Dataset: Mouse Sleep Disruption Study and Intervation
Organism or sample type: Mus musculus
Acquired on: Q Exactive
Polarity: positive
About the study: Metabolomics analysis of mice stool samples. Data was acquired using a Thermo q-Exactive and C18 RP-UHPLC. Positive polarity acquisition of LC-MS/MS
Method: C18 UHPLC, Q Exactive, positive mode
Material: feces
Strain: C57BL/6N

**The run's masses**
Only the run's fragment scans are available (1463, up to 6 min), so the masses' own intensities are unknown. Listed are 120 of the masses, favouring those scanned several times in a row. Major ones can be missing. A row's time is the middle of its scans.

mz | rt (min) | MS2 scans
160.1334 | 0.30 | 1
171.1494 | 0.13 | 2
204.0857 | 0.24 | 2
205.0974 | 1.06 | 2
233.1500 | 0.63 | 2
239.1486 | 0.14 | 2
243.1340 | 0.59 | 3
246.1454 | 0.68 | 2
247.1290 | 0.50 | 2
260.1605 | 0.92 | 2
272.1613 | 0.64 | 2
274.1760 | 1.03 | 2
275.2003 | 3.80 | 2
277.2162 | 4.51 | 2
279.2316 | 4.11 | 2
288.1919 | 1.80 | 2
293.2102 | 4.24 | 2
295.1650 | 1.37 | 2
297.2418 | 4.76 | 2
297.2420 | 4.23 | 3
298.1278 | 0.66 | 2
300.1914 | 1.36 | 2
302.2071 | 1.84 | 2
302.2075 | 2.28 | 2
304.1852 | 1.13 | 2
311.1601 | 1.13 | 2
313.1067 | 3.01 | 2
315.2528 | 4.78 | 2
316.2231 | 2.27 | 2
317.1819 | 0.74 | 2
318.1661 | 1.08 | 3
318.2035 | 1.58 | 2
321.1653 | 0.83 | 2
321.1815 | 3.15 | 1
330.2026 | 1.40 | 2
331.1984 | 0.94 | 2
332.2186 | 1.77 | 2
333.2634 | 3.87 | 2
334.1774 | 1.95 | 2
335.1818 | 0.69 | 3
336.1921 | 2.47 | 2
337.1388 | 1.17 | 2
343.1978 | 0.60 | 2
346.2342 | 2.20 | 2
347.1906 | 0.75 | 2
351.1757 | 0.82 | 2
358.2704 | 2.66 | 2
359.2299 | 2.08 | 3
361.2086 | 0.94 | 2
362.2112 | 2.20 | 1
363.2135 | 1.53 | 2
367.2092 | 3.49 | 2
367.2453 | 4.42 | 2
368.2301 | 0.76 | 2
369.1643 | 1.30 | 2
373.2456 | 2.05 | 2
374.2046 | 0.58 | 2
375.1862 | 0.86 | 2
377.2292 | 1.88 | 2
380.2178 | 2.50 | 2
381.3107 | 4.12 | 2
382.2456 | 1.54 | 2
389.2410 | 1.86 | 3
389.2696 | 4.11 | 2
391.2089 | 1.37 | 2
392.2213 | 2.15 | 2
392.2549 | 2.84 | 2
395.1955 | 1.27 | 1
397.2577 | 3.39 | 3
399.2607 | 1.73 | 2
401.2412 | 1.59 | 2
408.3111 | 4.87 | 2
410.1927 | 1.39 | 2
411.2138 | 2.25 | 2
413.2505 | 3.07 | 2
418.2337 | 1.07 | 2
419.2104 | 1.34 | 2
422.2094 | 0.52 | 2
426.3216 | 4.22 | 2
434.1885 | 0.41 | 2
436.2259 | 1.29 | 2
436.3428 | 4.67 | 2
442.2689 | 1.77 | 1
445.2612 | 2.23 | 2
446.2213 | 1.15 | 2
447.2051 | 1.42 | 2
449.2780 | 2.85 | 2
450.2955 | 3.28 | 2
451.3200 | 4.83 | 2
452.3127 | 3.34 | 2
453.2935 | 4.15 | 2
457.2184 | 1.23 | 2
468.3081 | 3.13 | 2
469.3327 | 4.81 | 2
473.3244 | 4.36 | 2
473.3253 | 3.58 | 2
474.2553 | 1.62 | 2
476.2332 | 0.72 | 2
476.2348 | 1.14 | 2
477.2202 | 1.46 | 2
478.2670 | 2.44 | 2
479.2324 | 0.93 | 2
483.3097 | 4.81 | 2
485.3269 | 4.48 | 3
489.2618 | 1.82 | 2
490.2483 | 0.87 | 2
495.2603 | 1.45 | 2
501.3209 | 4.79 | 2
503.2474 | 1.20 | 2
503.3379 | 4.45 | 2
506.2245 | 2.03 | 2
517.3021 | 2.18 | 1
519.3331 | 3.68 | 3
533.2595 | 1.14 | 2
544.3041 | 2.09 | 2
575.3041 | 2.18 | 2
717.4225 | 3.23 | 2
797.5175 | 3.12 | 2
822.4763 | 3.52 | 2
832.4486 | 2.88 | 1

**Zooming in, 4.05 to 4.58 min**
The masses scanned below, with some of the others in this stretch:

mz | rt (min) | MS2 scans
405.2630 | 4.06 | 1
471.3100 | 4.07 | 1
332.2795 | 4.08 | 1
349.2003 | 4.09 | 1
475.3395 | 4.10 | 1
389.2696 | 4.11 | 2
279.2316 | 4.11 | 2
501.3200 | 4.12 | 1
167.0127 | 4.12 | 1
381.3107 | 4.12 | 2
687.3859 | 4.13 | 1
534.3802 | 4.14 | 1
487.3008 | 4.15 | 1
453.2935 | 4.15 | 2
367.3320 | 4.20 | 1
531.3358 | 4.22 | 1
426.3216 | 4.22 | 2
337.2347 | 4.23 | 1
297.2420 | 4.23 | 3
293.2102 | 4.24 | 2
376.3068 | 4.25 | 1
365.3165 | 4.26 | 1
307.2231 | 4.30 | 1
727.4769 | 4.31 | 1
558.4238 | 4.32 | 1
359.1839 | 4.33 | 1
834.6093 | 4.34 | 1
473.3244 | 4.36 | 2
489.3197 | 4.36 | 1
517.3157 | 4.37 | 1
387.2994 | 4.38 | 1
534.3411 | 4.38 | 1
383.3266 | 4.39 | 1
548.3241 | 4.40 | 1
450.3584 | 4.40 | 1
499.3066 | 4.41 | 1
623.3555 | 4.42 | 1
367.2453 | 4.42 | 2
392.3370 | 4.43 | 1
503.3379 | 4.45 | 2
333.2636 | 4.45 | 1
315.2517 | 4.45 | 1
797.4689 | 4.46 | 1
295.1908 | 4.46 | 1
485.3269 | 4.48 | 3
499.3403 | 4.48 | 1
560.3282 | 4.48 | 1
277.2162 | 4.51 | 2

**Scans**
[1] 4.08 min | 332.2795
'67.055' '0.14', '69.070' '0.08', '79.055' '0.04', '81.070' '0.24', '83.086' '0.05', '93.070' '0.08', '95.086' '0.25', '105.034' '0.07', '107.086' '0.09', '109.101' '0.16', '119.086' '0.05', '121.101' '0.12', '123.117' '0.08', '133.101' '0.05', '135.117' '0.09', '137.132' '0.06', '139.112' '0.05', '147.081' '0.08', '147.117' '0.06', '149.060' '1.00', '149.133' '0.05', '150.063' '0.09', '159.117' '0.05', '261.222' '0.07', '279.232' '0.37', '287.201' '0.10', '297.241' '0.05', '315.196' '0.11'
Likely formula C18H34O4 ([M+NH4]+, ion C18H38NO4+). (p = 0.82).
Peaks:
  297.241 C18H33O3+ loss of H2O + NH3
  279.232 C18H31O2+ loss of 2 H2O + NH3
  261.222 C18H29O+
  159.117 C12H15+
  149.133 C11H17+
  147.117 C11H15+
  147.081 C10H11O+
  139.112 C9H15O+
  137.132 C10H17+
  135.117 C10H15+
  133.101 C10H13+
  123.117 C9H15+
  121.101 C9H13+
  119.086 C9H11+
  109.101 C8H13+
  107.086 C8H11+
  105.034 C7H5O+
  95.086 C7H11+
  93.070 C7H9+
  83.086 C6H11+
  81.070 C6H9+
  79.055 C6H7+
  69.070 C5H9+
  67.055 C5H7+

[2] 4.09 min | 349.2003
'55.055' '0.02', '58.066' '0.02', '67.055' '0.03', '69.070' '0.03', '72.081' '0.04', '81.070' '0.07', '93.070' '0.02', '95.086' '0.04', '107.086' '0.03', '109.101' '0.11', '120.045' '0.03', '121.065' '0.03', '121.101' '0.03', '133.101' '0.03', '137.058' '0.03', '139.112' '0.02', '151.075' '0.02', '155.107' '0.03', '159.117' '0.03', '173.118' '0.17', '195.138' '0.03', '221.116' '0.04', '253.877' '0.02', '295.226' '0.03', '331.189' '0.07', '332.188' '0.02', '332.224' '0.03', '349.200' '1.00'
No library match. Formula: undetermined. Neutral losses: H2O to 331.189. Low-mass fragments fit 173.118 C9H17O3+, 159.117 C12H15+, 133.101 C10H13+, 121.101 C9H13+, 121.065 C8H9O+, 109.101 C8H13+, 107.086 C8H11+, 95.086 C7H11+, 93.070 C7H9+, 81.070 C6H9+, 72.081 C4H10N+, 69.070 C5H9+, 67.055 C5H7+, 58.066 C3H8N+, 55.055 C4H7+.

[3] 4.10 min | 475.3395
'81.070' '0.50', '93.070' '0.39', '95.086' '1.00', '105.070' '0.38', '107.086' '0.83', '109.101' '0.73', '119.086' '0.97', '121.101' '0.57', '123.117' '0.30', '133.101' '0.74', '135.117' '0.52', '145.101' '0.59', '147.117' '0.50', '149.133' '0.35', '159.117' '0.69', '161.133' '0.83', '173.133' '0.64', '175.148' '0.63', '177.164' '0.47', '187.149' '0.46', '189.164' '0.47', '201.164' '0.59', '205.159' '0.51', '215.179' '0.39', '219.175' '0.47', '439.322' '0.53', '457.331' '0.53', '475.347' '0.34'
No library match. Formula: undetermined. Low-mass fragments fit 173.133 C13H17+, 161.133 C12H17+, 159.117 C12H15+, 149.133 C11H17+, 147.117 C11H15+, 145.101 C11H13+, 135.117 C10H15+, 133.101 C10H13+, 123.117 C9H15+, 121.101 C9H13+, 119.086 C9H11+, 109.101 C8H13+, 107.086 C8H11+, 105.070 C8H9+, 95.086 C7H11+, 93.070 C7H9+, 81.070 C6H9+.

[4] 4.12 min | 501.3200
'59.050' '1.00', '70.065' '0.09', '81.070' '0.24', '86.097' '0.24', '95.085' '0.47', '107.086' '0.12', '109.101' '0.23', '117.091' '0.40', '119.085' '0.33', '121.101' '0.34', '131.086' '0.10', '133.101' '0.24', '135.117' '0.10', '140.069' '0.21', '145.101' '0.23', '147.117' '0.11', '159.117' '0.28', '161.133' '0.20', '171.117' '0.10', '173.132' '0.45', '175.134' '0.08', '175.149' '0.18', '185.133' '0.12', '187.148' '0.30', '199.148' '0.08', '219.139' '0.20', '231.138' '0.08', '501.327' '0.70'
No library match. Formula: undetermined. Low-mass fragments fit 173.132 C13H17+, 171.117 C13H15+, 161.133 C12H17+, 159.117 C12H15+, 147.117 C11H15+, 145.101 C11H13+, 135.117 C10H15+, 133.101 C10H13+, 131.086 C10H11+, 121.101 C9H13+, 119.085 C9H11+, 109.101 C8H13+, 107.086 C8H11+, 95.085 C7H11+, 86.097 C5H12N+, 81.070 C6H9+, 70.065 C4H8N+, 59.050 C3H7O+. Possible markers: 86.097 (leucine or isoleucine immonium).

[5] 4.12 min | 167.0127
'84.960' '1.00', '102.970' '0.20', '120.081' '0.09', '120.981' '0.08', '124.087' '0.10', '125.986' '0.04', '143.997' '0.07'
Reads as calcium adduct ion (CaC5H7N2O2+). (p = 0.86)

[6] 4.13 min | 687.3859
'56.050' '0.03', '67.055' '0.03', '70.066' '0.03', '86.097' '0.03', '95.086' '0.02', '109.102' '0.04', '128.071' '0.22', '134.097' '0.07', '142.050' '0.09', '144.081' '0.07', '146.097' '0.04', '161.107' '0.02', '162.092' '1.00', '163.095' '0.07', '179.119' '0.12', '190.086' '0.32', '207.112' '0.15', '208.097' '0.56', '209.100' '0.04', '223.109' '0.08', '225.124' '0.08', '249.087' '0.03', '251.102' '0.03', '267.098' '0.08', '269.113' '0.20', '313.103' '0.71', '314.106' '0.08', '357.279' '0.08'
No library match. Formula candidates: C37H55N2O10+ 0.12. Low-mass fragments fit 144.081 C10H10N+, 142.050 C6H8NO3+, 134.097 C9H12N+.

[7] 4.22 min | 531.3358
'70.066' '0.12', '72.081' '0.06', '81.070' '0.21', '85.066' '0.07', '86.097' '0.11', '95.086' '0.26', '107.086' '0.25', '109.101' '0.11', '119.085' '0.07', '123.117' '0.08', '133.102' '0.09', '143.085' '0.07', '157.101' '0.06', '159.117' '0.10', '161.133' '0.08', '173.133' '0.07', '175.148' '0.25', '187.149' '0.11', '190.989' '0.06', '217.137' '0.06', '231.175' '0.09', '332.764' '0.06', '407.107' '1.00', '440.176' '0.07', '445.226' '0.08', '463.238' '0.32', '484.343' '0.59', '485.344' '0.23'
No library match. Formula: undetermined. Low-mass fragments fit 173.133 C13H17+, 161.133 C12H17+, 159.117 C12H15+, 157.101 C12H13+, 143.085 C11H11+, 133.102 C10H13+, 123.117 C9H15+, 119.085 C9H11+, 109.101 C8H13+, 107.086 C8H11+, 95.086 C7H11+, 86.097 C5H12N+, 81.070 C6H9+, 72.081 C4H10N+, 70.066 C4H8N+.

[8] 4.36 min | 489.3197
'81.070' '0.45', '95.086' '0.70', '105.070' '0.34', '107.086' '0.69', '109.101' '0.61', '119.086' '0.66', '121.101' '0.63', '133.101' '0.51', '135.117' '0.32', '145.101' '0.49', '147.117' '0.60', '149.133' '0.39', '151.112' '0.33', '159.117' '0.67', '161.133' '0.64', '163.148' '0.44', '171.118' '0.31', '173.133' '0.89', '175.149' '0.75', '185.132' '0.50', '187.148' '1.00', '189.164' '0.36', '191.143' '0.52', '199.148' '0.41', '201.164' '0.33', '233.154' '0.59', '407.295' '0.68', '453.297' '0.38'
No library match. Formula: undetermined. Low-mass fragments fit 173.133 C13H17+, 171.118 C13H15+, 163.148 C12H19+, 161.133 C12H17+, 159.117 C12H15+, 149.133 C11H17+, 147.117 C11H15+, 145.101 C11H13+, 135.117 C10H15+, 133.101 C10H13+, 121.101 C9H13+, 119.086 C9H11+, 109.101 C8H13+, 107.086 C8H11+, 105.070 C8H9+, 95.086 C7H11+, 81.070 C6H9+.

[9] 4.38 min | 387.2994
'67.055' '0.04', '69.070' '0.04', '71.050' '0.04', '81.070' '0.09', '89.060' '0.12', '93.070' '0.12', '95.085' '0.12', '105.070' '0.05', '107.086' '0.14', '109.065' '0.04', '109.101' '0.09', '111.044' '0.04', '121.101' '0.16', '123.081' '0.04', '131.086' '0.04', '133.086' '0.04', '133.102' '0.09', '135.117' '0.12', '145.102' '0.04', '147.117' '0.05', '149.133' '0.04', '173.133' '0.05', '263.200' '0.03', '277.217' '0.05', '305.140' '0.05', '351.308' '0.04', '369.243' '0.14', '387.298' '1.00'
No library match. Formula: undetermined. Low-mass fragments fit 173.133 C13H17+, 149.133 C11H17+, 147.117 C11H15+, 145.102 C11H13+, 135.117 C10H15+, 133.102 C10H13+, 131.086 C10H11+, 123.081 C8H11O+, 121.101 C9H13+, 111.044 C6H7O2+, 109.101 C8H13+, 109.065 C7H9O+, 107.086 C8H11+, 105.070 C8H9+, 95.085 C7H11+, 93.070 C7H9+, 89.060 C4H9O2+, 81.070 C6H9+, 71.050 C4H7O+, 69.070 C5H9+, 67.055 C5H7+. Possible markers: 89.060 (polyethylene glycol unit).

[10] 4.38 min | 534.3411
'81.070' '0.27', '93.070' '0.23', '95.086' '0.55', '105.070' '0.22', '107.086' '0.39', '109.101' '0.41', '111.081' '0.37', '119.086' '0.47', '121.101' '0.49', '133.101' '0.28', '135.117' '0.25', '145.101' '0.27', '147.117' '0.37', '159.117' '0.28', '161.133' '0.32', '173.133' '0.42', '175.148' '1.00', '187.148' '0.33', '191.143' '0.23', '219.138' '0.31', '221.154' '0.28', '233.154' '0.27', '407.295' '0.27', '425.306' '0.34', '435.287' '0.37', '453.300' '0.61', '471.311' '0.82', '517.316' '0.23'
Likely formula C30H44O7 ([M+NH4]+, ion C30H48NO7+). (p = 0.74).
Peaks:
  517.316 C30H45O7+ loss of NH3
  471.311 C29H43O5+ loss of CH5NO2
  453.300 C29H41O4+
  425.306 C28H41O3+ loss of C2H7NO4
  407.295 C28H39O2+
  233.154 C15H21O2+
  221.154 C14H21O2+
  219.138 C14H19O2+
  191.143 C13H19O+
  187.148 C14H19+
  175.148 C13H19+
  173.133 C13H17+
  161.133 C12H17+
  159.117 C12H15+
  147.117 C11H15+
  145.101 C11H13+
  135.117 C10H15+
  133.101 C10H13+
  121.101 C9H13+
  119.086 C9H11+
  111.081 C7H11O+
  109.101 C8H13+
  107.086 C8H11+
  105.070 C8H9+
  95.086 C7H11+
  93.070 C7H9+
  81.070 C6H9+

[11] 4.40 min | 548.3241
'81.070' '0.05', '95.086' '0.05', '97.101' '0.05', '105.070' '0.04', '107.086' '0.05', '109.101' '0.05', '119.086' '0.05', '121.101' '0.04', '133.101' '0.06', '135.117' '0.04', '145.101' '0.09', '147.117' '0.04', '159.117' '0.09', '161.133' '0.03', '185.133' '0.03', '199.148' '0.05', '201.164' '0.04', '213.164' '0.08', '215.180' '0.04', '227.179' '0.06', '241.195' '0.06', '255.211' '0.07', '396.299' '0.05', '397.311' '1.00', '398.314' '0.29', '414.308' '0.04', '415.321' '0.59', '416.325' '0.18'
Likely formula C27H46O8S ([M+NH4]+, ion C27H50NO8S+).

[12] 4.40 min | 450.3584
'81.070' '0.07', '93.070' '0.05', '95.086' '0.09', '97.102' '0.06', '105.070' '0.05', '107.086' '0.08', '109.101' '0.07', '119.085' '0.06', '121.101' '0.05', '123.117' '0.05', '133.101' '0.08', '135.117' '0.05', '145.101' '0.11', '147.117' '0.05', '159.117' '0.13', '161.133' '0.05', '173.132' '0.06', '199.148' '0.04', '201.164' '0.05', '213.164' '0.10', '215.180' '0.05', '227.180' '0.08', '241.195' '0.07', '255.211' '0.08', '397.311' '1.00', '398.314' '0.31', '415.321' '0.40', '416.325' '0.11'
Likely formula C27H44O4 ([M+NH4]+, ion C27H48NO4+). (p = 0.90). Class: Steroids and steroid derivatives.
Structure candidates for C27H44O4 [M+NH4]+, most likely first:
  3beta,7alpha-Dihydroxy-5-cholestenoate, CC(CCCC(C)C1CCC2C3C(O)C=C4CC(O)CCC4(C)C3CCC12C)C(=O)O: 17%
  CC(CCCC(C)C1CCC2C3=CCC4CC(O)CCC4(C)C3CC(O)C21C)C(=O)O (in silico): 3%
  none of these: 80%
Peaks:
  415.321 C27H43O3+ loss of H2O + NH3
  397.311 C27H41O2+ loss of 2 H2O + NH3
  241.195 C18H25+
  227.180 C17H23+
  215.180 C16H23+
  213.164 C16H21+
  201.164 C15H21+
  199.148 C15H19+
  173.132 C13H17+
  161.133 C12H17+
  159.117 C12H15+
  147.117 C11H15+
  145.101 C11H13+
  135.117 C10H15+
  133.101 C10H13+
  123.117 C9H15+
  121.101 C9H13+
  119.085 C9H11+
  109.101 C8H13+
  107.086 C8H11+
  105.070 C8H9+
  97.102 C7H13+
  95.086 C7H11+
  93.070 C7H9+
  81.070 C6H9+

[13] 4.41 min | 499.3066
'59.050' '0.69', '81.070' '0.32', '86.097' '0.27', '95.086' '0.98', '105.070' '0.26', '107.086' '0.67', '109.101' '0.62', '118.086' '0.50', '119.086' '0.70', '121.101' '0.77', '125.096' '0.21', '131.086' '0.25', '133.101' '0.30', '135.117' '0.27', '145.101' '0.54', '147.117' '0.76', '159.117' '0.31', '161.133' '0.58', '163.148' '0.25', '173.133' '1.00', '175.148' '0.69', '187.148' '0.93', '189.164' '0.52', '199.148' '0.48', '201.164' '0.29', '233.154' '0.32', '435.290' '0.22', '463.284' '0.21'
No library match. Formula: undetermined. Neutral losses: 2 H2O to 463.284, CH2O2 + H2O to 435.290. Low-mass fragments fit 173.133 C13H17+, 163.148 C12H19+, 161.133 C12H17+, 159.117 C12H15+, 147.117 C11H15+, 145.101 C11H13+, 135.117 C10H15+, 133.101 C10H13+, 131.086 C10H11+, 121.101 C9H13+, 119.086 C9H11+, 118.086 C5H12NO2+, 109.101 C8H13+, 107.086 C8H11+, 105.070 C8H9+, 95.086 C7H11+, 86.097 C5H12N+, 81.070 C6H9+, 59.050 C3H7O+. Possible markers: 86.097 (leucine or isoleucine immonium).

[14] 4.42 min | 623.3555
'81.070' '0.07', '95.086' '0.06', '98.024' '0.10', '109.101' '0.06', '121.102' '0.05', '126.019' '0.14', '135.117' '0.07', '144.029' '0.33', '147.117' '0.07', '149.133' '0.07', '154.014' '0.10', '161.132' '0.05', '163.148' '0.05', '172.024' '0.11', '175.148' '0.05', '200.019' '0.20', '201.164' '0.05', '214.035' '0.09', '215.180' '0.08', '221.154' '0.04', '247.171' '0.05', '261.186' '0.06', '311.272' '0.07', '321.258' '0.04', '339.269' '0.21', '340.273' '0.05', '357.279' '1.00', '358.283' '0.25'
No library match. Formula: undetermined. Low-mass fragments fit 163.148 C12H19+, 161.132 C12H17+, 154.014 C6H4NO4+, 149.133 C11H17+, 147.117 C11H15+, 135.117 C10H15+, 126.019 C5H4NO3+, 109.101 C8H13+, 98.024 C4H4NO2+, 95.086 C7H11+, 81.070 C6H9+.

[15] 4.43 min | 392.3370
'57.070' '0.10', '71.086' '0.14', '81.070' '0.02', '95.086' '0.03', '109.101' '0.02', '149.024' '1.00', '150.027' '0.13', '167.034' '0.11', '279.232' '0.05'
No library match. Formula: undetermined. Low-mass fragments fit 71.086 C5H11+, 57.070 C4H9+.

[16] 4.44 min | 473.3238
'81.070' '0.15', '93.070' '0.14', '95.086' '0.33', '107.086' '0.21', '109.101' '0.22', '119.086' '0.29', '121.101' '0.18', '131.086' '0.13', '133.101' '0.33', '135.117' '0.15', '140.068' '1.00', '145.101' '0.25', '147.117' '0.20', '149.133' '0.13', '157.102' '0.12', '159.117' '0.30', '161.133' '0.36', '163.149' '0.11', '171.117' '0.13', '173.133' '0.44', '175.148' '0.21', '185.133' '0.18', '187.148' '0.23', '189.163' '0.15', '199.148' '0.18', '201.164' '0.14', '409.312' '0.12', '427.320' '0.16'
Ion formula probably C29H45O5+. (p = 0.78).
Peaks:
  427.320 C28H43O3+ loss of CH2O2
  409.312 C28H41O2+ loss of CH2O2 + H2O
  201.164 C15H21+
  199.148 C15H19+
  189.163 C14H21+
  187.148 C14H19+
  185.133 C14H17+
  175.148 C13H19+
  173.133 C13H17+
  171.117 C13H15+
  163.149 C12H19+
  161.133 C12H17+
  159.117 C12H15+
  157.102 C12H13+
  149.133 C11H17+
  147.117 C11H15+
  145.101 C11H13+
  135.117 C10H15+
  133.101 C10H13+
  131.086 C10H11+
  121.101 C9H13+
  119.086 C9H11+
  109.101 C8H13+
  107.086 C8H11+
  95.086 C7H11+
  93.070 C7H9+
  81.070 C6H9+

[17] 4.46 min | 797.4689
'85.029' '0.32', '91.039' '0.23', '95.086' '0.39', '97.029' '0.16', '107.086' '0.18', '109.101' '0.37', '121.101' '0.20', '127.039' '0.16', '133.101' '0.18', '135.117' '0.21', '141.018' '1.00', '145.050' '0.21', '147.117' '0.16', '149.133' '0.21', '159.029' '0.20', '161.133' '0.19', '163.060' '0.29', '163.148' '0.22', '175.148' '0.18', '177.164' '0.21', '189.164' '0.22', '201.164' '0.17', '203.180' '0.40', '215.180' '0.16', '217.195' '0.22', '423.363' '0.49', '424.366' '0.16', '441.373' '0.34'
[M+H]+ of C42H68O14; a weak lead is Soyasaponin III, CC1(C)CC(O)C2(C)CCC3(C)C(=CCC4C5(C)CCC(OC6OC(C(=O)O)C(O)C(O)C6OC6OC(CO)C(O)C(O)C6O)C(C)(CO)C5CCC43C)C2C1 or something close to it. (p = 0.52).
Structure candidates for C42H68O14 [M+H]+, most likely first:
  Soyasaponin III, CC1(C)CC(O)C2(C)CCC3(C)C(=CCC4C5(C)CCC(OC6OC(C(=O)O)C(O)C(O)C6OC6OC(CO)C(O)C(O)C6O)C(C)(CO)C5CCC43C)C2C1: 29%
  none of these: 71%
Peaks:
  441.373 C30H49O2+
  423.363 C30H47O+
  217.195 C16H25+
  215.180 C16H23+
  203.180 C15H23+
  201.164 C15H21+
  189.164 C14H21+
  177.164 C13H21+
  175.148 C13H19+
  163.148 C12H19+
  163.060 C6H11O5+
  161.133 C12H17+
  159.029 C6H7O5+
  149.133 C11H17+
  147.117 C11H15+
  145.050 C6H9O4+
  141.018 C6H5O4+
  135.117 C10H15+
  133.101 C10H13+
  127.039 C6H7O3+
  121.101 C9H13+
  109.101 C8H13+
  107.086 C8H11+
  97.029 C5H5O2+
  95.086 C7H11+
  91.039 C3H7O3+
  85.029 C4H5O2+

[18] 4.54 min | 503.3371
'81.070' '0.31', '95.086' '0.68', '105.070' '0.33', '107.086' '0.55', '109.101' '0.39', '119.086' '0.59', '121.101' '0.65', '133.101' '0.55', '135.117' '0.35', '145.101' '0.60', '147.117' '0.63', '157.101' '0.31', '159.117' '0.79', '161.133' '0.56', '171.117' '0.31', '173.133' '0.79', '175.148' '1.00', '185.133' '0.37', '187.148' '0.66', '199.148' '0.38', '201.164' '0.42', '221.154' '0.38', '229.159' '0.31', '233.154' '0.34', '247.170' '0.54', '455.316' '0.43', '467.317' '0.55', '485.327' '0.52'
Tentative: ilexgeninA (C30H46O6, [M+H]+), C(=O)(O)C12CCC(C)C(C)(O)C1C1=CCC3C4(C)CCC(O)C(C)(C(=O)O)C4CCC3(C)C1(C)CC2, or a close isomer. Belongs to Prenol lipids.
Peaks:
  485.327 C30H45O5+ loss of H2O
  467.317 C30H43O4+ loss of 2 H2O
  247.170 C16H23O2+
  221.154 C14H21O2+
  201.164 C15H21+
  199.148 C15H19+
  187.148 C14H19+
  185.133 C14H17+
  175.148 C13H19+
  173.133 C13H17+
  171.117 C13H15+
  161.133 C12H17+
  159.117 C12H15+
  157.101 C12H13+
  147.117 C11H15+
  145.101 C11H13+
  135.117 C10H15+
  133.101 C10H13+
  121.101 C9H13+
  119.086 C9H11+
  109.101 C8H13+
  107.086 C8H11+
  105.070 C8H9+
  95.086 C7H11+
  81.070 C6H9+

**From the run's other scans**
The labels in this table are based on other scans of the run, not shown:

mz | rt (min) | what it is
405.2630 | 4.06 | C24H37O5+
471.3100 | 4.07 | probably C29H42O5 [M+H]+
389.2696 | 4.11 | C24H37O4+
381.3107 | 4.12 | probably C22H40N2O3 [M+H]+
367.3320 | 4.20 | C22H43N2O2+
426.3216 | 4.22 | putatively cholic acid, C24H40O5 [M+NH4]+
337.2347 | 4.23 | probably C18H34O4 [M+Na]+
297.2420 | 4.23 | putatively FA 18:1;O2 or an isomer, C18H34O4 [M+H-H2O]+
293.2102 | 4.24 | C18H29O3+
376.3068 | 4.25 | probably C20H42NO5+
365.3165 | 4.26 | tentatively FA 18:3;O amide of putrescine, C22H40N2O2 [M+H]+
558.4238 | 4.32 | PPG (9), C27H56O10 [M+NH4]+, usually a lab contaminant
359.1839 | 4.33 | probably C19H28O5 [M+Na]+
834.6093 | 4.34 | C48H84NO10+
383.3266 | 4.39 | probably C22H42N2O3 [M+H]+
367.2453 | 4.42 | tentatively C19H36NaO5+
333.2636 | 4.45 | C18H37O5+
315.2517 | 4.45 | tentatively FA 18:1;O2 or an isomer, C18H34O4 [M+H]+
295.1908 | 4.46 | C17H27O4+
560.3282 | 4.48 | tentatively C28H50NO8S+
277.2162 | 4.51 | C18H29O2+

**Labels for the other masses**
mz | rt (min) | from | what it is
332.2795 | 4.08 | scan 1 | probably C18H34O4 [M+NH4]+
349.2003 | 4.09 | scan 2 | unknown
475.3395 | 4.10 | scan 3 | unknown
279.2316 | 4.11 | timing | probably [M+H-2H2O]+ of the molecule that gives 332.2795 (C18H34O4)
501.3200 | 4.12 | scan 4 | unknown
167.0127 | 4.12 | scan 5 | probably a calcium adduct ion
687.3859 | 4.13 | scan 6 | unknown
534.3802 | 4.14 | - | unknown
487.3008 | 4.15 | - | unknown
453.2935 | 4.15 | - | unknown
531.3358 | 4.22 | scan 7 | unknown
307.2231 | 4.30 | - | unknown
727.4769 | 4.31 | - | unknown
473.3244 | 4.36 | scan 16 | tentatively C29H45O5+
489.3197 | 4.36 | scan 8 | unknown
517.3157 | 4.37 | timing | probably [M+H]+ of the molecule that gives 534.3411 (C30H44O7)
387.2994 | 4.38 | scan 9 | unknown
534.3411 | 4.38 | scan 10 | probably C30H44O7 [M+NH4]+
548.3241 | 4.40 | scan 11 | probably C27H46O8S [M+NH4]+
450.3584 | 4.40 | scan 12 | probably C27H44O4 [M+NH4]+
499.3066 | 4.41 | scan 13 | unknown
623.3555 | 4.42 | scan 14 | unknown
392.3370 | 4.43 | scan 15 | unknown
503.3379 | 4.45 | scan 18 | tentatively ilexgeninA or an isomer, C30H46O6 [M+H]+
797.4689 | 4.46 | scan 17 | tentatively Soyasaponin III or an isomer, C42H68O14 [M+H]+
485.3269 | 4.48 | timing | probably [M+H-H2O]+ of the molecule that gives 503.3379 (tentatively ilexgeninA or an isomer)
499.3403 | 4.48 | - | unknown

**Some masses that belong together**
- At 4.08 min, 2 masses probably come from one molecule, C18H34O4: 332.2795 [M+NH4]+ and 279.2316 [M+H-2H2O]+.
- At 4.38 min, 2 masses probably come from one molecule, C30H44O7: 534.3411 [M+NH4]+ and 517.3157 [M+H]+.
- At 4.45 min, 2 masses probably come from one molecule, tentatively ilexgeninA or an isomer (C30H46O6): 503.3379 [M+H]+ and 485.3269 [M+H-H2O]+.